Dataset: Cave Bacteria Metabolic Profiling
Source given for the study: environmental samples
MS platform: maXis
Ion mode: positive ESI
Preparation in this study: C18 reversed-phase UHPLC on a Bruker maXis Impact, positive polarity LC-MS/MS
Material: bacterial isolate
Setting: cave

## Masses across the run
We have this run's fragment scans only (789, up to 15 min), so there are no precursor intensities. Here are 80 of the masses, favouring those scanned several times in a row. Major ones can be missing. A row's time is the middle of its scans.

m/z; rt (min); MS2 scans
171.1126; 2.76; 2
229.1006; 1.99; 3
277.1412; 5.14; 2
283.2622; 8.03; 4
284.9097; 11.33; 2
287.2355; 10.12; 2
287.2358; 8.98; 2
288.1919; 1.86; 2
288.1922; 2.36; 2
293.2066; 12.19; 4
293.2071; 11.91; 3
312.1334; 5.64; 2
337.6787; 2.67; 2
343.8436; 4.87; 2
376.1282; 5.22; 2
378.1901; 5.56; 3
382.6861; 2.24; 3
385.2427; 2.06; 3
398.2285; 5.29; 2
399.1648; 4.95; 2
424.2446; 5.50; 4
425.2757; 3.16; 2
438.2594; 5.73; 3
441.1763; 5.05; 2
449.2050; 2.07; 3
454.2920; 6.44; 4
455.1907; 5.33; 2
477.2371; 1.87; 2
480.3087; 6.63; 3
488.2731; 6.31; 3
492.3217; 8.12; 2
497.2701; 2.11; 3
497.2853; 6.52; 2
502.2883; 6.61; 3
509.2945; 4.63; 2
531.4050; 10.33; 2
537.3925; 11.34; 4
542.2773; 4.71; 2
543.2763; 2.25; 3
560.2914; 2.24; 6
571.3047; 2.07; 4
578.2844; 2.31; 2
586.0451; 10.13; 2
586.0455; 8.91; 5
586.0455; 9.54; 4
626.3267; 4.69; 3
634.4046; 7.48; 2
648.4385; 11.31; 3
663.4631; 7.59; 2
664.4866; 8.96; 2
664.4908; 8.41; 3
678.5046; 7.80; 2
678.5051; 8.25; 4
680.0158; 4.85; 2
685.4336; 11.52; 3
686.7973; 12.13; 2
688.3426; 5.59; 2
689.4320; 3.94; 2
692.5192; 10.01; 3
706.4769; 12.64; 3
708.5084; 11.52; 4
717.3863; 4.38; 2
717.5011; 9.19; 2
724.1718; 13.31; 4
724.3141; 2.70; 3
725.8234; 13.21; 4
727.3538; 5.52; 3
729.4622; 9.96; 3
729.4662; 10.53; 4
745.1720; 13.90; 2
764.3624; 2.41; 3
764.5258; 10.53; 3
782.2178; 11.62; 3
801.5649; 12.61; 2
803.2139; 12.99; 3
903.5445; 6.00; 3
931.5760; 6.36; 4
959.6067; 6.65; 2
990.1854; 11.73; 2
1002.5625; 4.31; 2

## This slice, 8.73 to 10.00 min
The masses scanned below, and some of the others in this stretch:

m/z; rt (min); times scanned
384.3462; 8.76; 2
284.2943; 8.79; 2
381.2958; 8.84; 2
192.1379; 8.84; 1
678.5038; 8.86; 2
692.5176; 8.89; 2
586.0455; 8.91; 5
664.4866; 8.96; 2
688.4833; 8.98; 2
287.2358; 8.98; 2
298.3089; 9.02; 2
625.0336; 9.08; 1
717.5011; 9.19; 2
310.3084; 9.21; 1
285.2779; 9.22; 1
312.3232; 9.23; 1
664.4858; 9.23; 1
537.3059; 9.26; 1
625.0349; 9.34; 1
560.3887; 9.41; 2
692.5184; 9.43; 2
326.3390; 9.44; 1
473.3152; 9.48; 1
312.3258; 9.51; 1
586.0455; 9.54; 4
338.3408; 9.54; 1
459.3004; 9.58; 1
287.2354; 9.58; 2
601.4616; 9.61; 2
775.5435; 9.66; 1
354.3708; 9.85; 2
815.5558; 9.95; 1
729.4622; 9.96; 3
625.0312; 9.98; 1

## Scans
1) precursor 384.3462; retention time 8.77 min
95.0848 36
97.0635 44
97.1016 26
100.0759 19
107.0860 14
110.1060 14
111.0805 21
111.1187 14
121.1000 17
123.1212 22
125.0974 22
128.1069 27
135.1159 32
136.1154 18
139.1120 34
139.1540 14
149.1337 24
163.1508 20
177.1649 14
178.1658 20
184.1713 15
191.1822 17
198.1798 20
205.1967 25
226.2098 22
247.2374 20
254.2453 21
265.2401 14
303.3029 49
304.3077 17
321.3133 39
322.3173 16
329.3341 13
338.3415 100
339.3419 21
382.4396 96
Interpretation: Tentative composition C23H46NO3+. Estimated probability 0.75.
Peak assignments:
95.0848: C7H11+
97.0635: C6H9O+
97.1016: C7H13+
100.0759: C5H10NO+
107.0860: C8H11+
111.0805: C7H11O+
111.1187: C8H15+
121.1000: C9H13+
125.0974: C8H13O+
128.1069: C7H14NO+
135.1159: C10H15+
139.1120: C9H15O+
149.1337: C11H17+
177.1649: C13H21+
184.1713: C11H22NO+
205.1967: C15H25+
254.2453: C16H32NO+
303.3029: C22H39+
321.3133: C22H41O+ (loss of CH5NO2)
338.3415: C22H44NO+ (loss of CH2O2)

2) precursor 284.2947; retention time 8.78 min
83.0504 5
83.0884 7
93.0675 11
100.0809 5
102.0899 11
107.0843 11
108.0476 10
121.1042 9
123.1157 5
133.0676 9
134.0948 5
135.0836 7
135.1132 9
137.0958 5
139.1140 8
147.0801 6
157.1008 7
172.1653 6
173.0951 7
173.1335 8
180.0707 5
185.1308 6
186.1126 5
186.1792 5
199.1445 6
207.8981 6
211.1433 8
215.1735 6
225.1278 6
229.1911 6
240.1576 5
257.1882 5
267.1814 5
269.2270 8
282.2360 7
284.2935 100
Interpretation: Tentative composition C18H38NO+.

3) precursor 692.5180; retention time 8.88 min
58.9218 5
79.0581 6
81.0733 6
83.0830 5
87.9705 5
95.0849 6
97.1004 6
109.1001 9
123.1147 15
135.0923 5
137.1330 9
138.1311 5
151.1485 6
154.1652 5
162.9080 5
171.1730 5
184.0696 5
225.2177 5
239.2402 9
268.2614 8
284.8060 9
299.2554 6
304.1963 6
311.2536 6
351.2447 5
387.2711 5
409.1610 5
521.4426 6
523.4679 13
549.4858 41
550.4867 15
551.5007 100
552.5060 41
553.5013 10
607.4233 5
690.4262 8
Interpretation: Tentative composition C37H75NO8P+. Estimated probability 0.86. Class: Glycerophospholipids.
Peak assignments:
95.0849: C7H11+
97.1004: C7H13+
109.1001: C8H13+
137.1330: C10H17+
151.1485: C11H19+
171.1730: C11H23O+
268.2614: C17H34NO+
299.2554: C18H35O3+
551.5007: C35H67O4+

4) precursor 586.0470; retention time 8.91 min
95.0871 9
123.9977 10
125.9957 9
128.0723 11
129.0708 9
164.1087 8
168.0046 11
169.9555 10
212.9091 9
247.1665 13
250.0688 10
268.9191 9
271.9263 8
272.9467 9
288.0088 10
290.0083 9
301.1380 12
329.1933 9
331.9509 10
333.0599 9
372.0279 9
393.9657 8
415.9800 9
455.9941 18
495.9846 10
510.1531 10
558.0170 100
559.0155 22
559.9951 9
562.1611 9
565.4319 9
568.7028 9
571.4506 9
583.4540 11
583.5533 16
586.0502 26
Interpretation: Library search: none. No confident formula. Losses from the precursor: C2H4 to 558.0170. Fragments with one fitting formula: 128.0723 C6H10NO2+, 95.0871 C7H11+.

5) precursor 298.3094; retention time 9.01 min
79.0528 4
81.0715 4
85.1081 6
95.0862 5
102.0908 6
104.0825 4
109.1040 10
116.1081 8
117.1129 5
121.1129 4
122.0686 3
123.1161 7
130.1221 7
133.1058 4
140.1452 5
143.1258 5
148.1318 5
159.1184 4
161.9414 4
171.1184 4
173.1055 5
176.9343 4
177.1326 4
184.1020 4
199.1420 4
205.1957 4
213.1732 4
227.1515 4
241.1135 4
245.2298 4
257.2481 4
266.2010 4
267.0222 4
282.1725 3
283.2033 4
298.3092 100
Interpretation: Tentative composition C19H40NO+.

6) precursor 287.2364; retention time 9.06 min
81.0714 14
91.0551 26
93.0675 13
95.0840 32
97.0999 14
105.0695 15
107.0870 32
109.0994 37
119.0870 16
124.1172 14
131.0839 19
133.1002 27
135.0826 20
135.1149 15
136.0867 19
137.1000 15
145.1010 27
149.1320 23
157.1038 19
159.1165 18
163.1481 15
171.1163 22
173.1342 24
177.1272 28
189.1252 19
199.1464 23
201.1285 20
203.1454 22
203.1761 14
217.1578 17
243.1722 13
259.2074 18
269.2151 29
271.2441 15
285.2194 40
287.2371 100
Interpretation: Composition C20H31O+; not identified further. Estimated probability 1.00.
Structure candidates for C20H30O [M+H]+, most likely first:
Ferruginol, CC(C)c1cc2c(cc1O)C1(C)CCCC(C)(C)C1CC2: 12%
not listed: 88%
Peak assignments:
81.0714: C6H9+
91.0551: C7H7+
95.0840: C7H11+
97.0999: C7H13+
105.0695: C8H9+
107.0870: C8H11+
109.0994: C8H13+
119.0870: C9H11+
131.0839: C10H11+
133.1002: C10H13+
145.1010: C11H13+
149.1320: C11H17+
159.1165: C12H15+
163.1481: C12H19+
171.1163: C13H15+
173.1342: C13H17+
177.1272: C12H17O+
199.1464: C15H19+ (loss of C5H12O)
201.1285: C14H17O+ (loss of C6H14)
203.1454: C14H19O+ (loss of C6H12)
217.1578: C15H21O+ (loss of C5H10)
243.1722: C17H23O+ (loss of C3H8)
259.2074: C18H27O+ (loss of C2H4)
287.2371: precursor

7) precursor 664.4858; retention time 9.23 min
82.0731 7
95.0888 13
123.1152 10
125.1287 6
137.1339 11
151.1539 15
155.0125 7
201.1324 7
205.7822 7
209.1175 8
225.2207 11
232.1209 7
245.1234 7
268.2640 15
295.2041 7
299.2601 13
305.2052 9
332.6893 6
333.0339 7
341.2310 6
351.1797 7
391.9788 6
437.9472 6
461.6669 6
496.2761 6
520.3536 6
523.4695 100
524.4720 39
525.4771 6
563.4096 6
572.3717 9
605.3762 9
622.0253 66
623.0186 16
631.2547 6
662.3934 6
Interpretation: Ion C35H71NO8P+, likely [M+H]+ of C35H70NO8P; structure open. Estimated probability 0.75. Class: Glycerophospholipids.
Peak assignments:
123.1152: C9H15+
137.1339: C10H17+
209.1175: C12H17O3+
225.2207: C15H29O+
268.2640: C17H34NO+
299.2601: C18H35O3+
341.2310: C19H33O5+
523.4695: C33H63O4+
563.4096: C30H60O7P+

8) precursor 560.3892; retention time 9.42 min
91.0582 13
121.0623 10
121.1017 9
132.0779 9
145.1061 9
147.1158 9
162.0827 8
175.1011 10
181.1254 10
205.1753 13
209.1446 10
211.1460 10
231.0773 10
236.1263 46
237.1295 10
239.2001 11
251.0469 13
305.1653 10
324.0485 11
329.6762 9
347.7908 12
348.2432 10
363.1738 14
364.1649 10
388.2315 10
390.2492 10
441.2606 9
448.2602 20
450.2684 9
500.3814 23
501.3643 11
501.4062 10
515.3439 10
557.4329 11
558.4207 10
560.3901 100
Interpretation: Tentative composition C31H55NNaO6+. A better scan would help confirm this.

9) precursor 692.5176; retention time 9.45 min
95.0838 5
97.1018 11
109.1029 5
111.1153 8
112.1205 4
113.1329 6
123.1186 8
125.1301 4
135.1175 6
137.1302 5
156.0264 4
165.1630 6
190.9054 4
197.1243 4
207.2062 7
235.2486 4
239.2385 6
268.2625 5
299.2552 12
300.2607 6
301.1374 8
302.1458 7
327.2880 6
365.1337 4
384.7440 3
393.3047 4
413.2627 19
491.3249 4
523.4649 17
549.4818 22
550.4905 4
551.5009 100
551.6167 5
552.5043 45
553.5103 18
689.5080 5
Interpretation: Composition C37H75NO8P+; not identified further. Estimated probability 0.90. Class: Glycerophospholipids.
Peak assignments:
95.0838: C7H11+
97.1018: C7H13+
109.1029: C8H13+
111.1153: C8H15+
113.1329: C8H17+
123.1186: C9H15+
135.1175: C10H15+
165.1630: C12H21+
239.2385: C16H31O+
268.2625: C17H34NO+
299.2552: C18H35O3+
327.2880: C20H39O3+
413.2627: C19H42O7P+
550.4905: C31H69NO4P+
551.5009: C35H67O4+

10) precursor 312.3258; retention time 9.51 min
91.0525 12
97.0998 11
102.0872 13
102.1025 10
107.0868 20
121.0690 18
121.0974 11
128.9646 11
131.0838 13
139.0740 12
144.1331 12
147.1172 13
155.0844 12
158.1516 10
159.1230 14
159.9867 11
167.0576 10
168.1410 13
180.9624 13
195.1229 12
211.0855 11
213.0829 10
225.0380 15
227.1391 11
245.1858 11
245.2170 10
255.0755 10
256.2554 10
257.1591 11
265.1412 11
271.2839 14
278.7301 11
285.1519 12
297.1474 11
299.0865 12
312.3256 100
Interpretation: Tentative composition C20H42NO+. A better scan would help confirm this. Much of the strong signal is not assigned to this ion.

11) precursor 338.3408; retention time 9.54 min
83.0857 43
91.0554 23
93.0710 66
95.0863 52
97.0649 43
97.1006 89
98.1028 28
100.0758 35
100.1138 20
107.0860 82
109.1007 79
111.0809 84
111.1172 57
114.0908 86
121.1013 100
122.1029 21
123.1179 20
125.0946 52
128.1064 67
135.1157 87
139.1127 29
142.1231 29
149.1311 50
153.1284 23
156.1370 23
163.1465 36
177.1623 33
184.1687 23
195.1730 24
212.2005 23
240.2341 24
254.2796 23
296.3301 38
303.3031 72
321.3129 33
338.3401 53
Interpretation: Tentative composition C22H44NO+. Estimated probability 0.80.
Peak assignments:
83.0857: C6H11+
91.0554: C7H7+
93.0710: C7H9+
95.0863: C7H11+
97.0649: C6H9O+
97.1006: C7H13+
100.0758: C5H10NO+
100.1138: C6H14N+
107.0860: C8H11+
109.1007: C8H13+
111.0809: C7H11O+
111.1172: C8H15+
114.0908: C6H12NO+
121.1013: C9H13+
123.1179: C9H15+
125.0946: C8H13O+
128.1064: C7H14NO+
135.1157: C10H15+
139.1127: C9H15O+
142.1231: C8H16NO+
149.1311: C11H17+
153.1284: C10H17O+
156.1370: C9H18NO+
163.1465: C12H19+
177.1623: C13H21+
184.1687: C11H22NO+
195.1730: C13H23O+
212.2005: C13H26NO+
240.2341: C15H30NO+ (loss of C7H14)
296.3301: C20H42N+ (loss of C2H2O)
303.3031: C22H39+ (loss of H2O + NH3)
321.3129: C22H41O+ (loss of NH3)
338.3401: precursor

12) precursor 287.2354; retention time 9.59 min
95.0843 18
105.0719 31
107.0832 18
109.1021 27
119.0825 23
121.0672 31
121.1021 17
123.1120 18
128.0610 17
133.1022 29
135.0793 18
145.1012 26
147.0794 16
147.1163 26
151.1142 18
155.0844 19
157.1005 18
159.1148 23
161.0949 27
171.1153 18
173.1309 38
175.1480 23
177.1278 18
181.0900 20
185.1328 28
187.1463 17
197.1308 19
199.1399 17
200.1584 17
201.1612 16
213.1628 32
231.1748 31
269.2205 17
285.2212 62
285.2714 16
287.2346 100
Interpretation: Composition C20H31O+; not identified further. Estimated probability 1.00.
Peak assignments:
95.0843: C7H11+
109.1021: C8H13+
121.1021: C9H13+
133.1022: C10H13+
135.0793: C9H11O+
145.1012: C11H13+
147.0794: C10H11O+
147.1163: C11H15+
155.0844: C12H11+
157.1005: C12H13+
161.0949: C11H13O+
171.1153: C13H15+
173.1309: C13H17+
175.1480: C13H19+
177.1278: C12H17O+
185.1328: C14H17+
187.1463: C14H19+
213.1628: C16H21+ (loss of C4H10O)
231.1748: C16H23O+ (loss of C4H8)
287.2346: precursor

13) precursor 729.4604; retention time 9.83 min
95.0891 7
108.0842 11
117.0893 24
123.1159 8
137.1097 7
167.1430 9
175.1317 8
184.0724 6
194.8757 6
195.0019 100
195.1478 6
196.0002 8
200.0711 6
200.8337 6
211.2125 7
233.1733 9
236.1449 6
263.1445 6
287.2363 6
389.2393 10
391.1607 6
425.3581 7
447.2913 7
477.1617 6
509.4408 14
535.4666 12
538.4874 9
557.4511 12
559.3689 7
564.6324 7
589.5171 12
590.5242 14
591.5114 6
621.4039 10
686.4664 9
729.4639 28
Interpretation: Tentative composition C37H71NaO10P+.
Peak assignments:
117.0893: C6H13O2+
167.1430: C11H19O+
175.1317: C9H19O3+
233.1733: C12H25O4+
263.1445: C19H19O+
559.3689: C28H57NaO7P+
589.5171: C36H70NaO4+
729.4639: precursor

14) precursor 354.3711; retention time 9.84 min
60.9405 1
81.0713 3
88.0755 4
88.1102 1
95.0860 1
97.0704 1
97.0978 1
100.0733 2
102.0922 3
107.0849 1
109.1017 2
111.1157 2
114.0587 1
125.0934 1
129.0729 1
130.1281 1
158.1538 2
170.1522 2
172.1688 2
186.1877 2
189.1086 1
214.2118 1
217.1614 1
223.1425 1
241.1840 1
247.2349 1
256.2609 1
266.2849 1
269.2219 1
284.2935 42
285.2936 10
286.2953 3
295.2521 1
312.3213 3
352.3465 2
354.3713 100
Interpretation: [M+H]+ of C23H47NO; a weak lead is amylamine-C18:0, CCCCCCCCCCCCCCCCCC(=O)NCCCCC or something close to it. Estimated probability 0.68.
Structure candidates for C23H47NO [M+H]+, most likely first:
amylamine-C18:0, CCCCCCCCCCCCCCCCCC(=O)NCCCCC: 14%
N-(3-methylbutyl)octadecanamide, CCCCCCCCCCCCCCCCCC(=O)NCCC(C)C: 9%
not listed: 77%
Peak assignments:
81.0713: C6H9+
88.0755: C4H10NO+
102.0922: C5H12NO+
109.1017: C8H13+
111.1157: C8H15+
158.1538: C9H20NO+
170.1522: C10H20NO+
172.1688: C10H22NO+
284.2935: C18H38NO+ (loss of C5H10)
354.3713: precursor

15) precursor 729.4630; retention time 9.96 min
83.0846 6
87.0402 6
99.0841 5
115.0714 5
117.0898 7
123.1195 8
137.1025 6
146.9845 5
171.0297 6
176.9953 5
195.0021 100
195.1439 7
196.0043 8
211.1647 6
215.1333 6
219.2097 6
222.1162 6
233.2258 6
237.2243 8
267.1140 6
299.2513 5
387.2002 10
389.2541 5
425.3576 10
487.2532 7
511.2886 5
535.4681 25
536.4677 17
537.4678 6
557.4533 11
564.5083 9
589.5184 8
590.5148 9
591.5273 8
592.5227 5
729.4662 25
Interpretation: Tentative composition C37H71NaO10P+.
Peak assignments:
83.0846: C6H11+
117.0898: C6H13O2+
146.9845: C4H4O4P+
171.0297: C7H7O5+
195.0021: C3H9NaO6P+
211.1647: C11H24NaO2+
237.2243: C16H29O+
589.5184: C36H70NaO4+
729.4662: precursor

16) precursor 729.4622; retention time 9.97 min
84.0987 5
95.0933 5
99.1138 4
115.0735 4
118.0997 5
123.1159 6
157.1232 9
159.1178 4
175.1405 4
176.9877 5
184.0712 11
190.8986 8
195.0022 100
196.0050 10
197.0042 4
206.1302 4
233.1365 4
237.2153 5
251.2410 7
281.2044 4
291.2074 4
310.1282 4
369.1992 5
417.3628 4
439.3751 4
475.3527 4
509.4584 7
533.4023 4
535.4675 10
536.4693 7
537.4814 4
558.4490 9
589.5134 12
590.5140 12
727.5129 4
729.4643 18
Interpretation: Tentative composition C37H71NaO10P+.
Peak assignments:
157.1232: C9H17O2+
159.1178: C12H15+
195.0022: C3H9NaO6P+
233.1365: C11H21O5+
729.4643: precursor

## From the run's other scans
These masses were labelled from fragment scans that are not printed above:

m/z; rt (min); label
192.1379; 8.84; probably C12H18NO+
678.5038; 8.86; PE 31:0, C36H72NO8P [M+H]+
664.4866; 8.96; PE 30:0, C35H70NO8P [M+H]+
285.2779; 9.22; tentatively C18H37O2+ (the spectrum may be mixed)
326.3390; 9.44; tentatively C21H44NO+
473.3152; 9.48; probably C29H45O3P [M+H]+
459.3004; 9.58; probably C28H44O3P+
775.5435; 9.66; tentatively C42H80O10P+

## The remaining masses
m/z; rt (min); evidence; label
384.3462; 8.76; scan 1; tentatively C23H46NO3+
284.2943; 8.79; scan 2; tentatively C18H38NO+
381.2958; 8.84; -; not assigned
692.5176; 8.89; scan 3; tentatively C37H75NO8P+
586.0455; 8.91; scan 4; not assigned
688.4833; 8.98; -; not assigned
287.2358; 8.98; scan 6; C20H31O+
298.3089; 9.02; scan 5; tentatively C19H40NO+
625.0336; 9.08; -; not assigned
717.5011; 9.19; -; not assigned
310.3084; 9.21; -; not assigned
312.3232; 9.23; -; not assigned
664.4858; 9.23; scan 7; probably C35H70NO8P [M+H]+
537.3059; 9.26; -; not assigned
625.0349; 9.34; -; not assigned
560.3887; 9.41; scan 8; tentatively C31H55NNaO6+
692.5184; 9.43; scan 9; C37H75NO8P+
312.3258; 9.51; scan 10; tentatively C20H42NO+ (the spectrum may be mixed)
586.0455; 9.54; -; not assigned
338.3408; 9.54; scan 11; tentatively C22H44NO+
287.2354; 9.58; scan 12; C20H31O+
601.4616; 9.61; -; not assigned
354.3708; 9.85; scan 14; tentatively amylamine-C18:0 or an isomer, C23H47NO [M+H]+
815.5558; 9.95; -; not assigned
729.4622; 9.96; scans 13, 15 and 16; tentatively C37H71NaO10P+
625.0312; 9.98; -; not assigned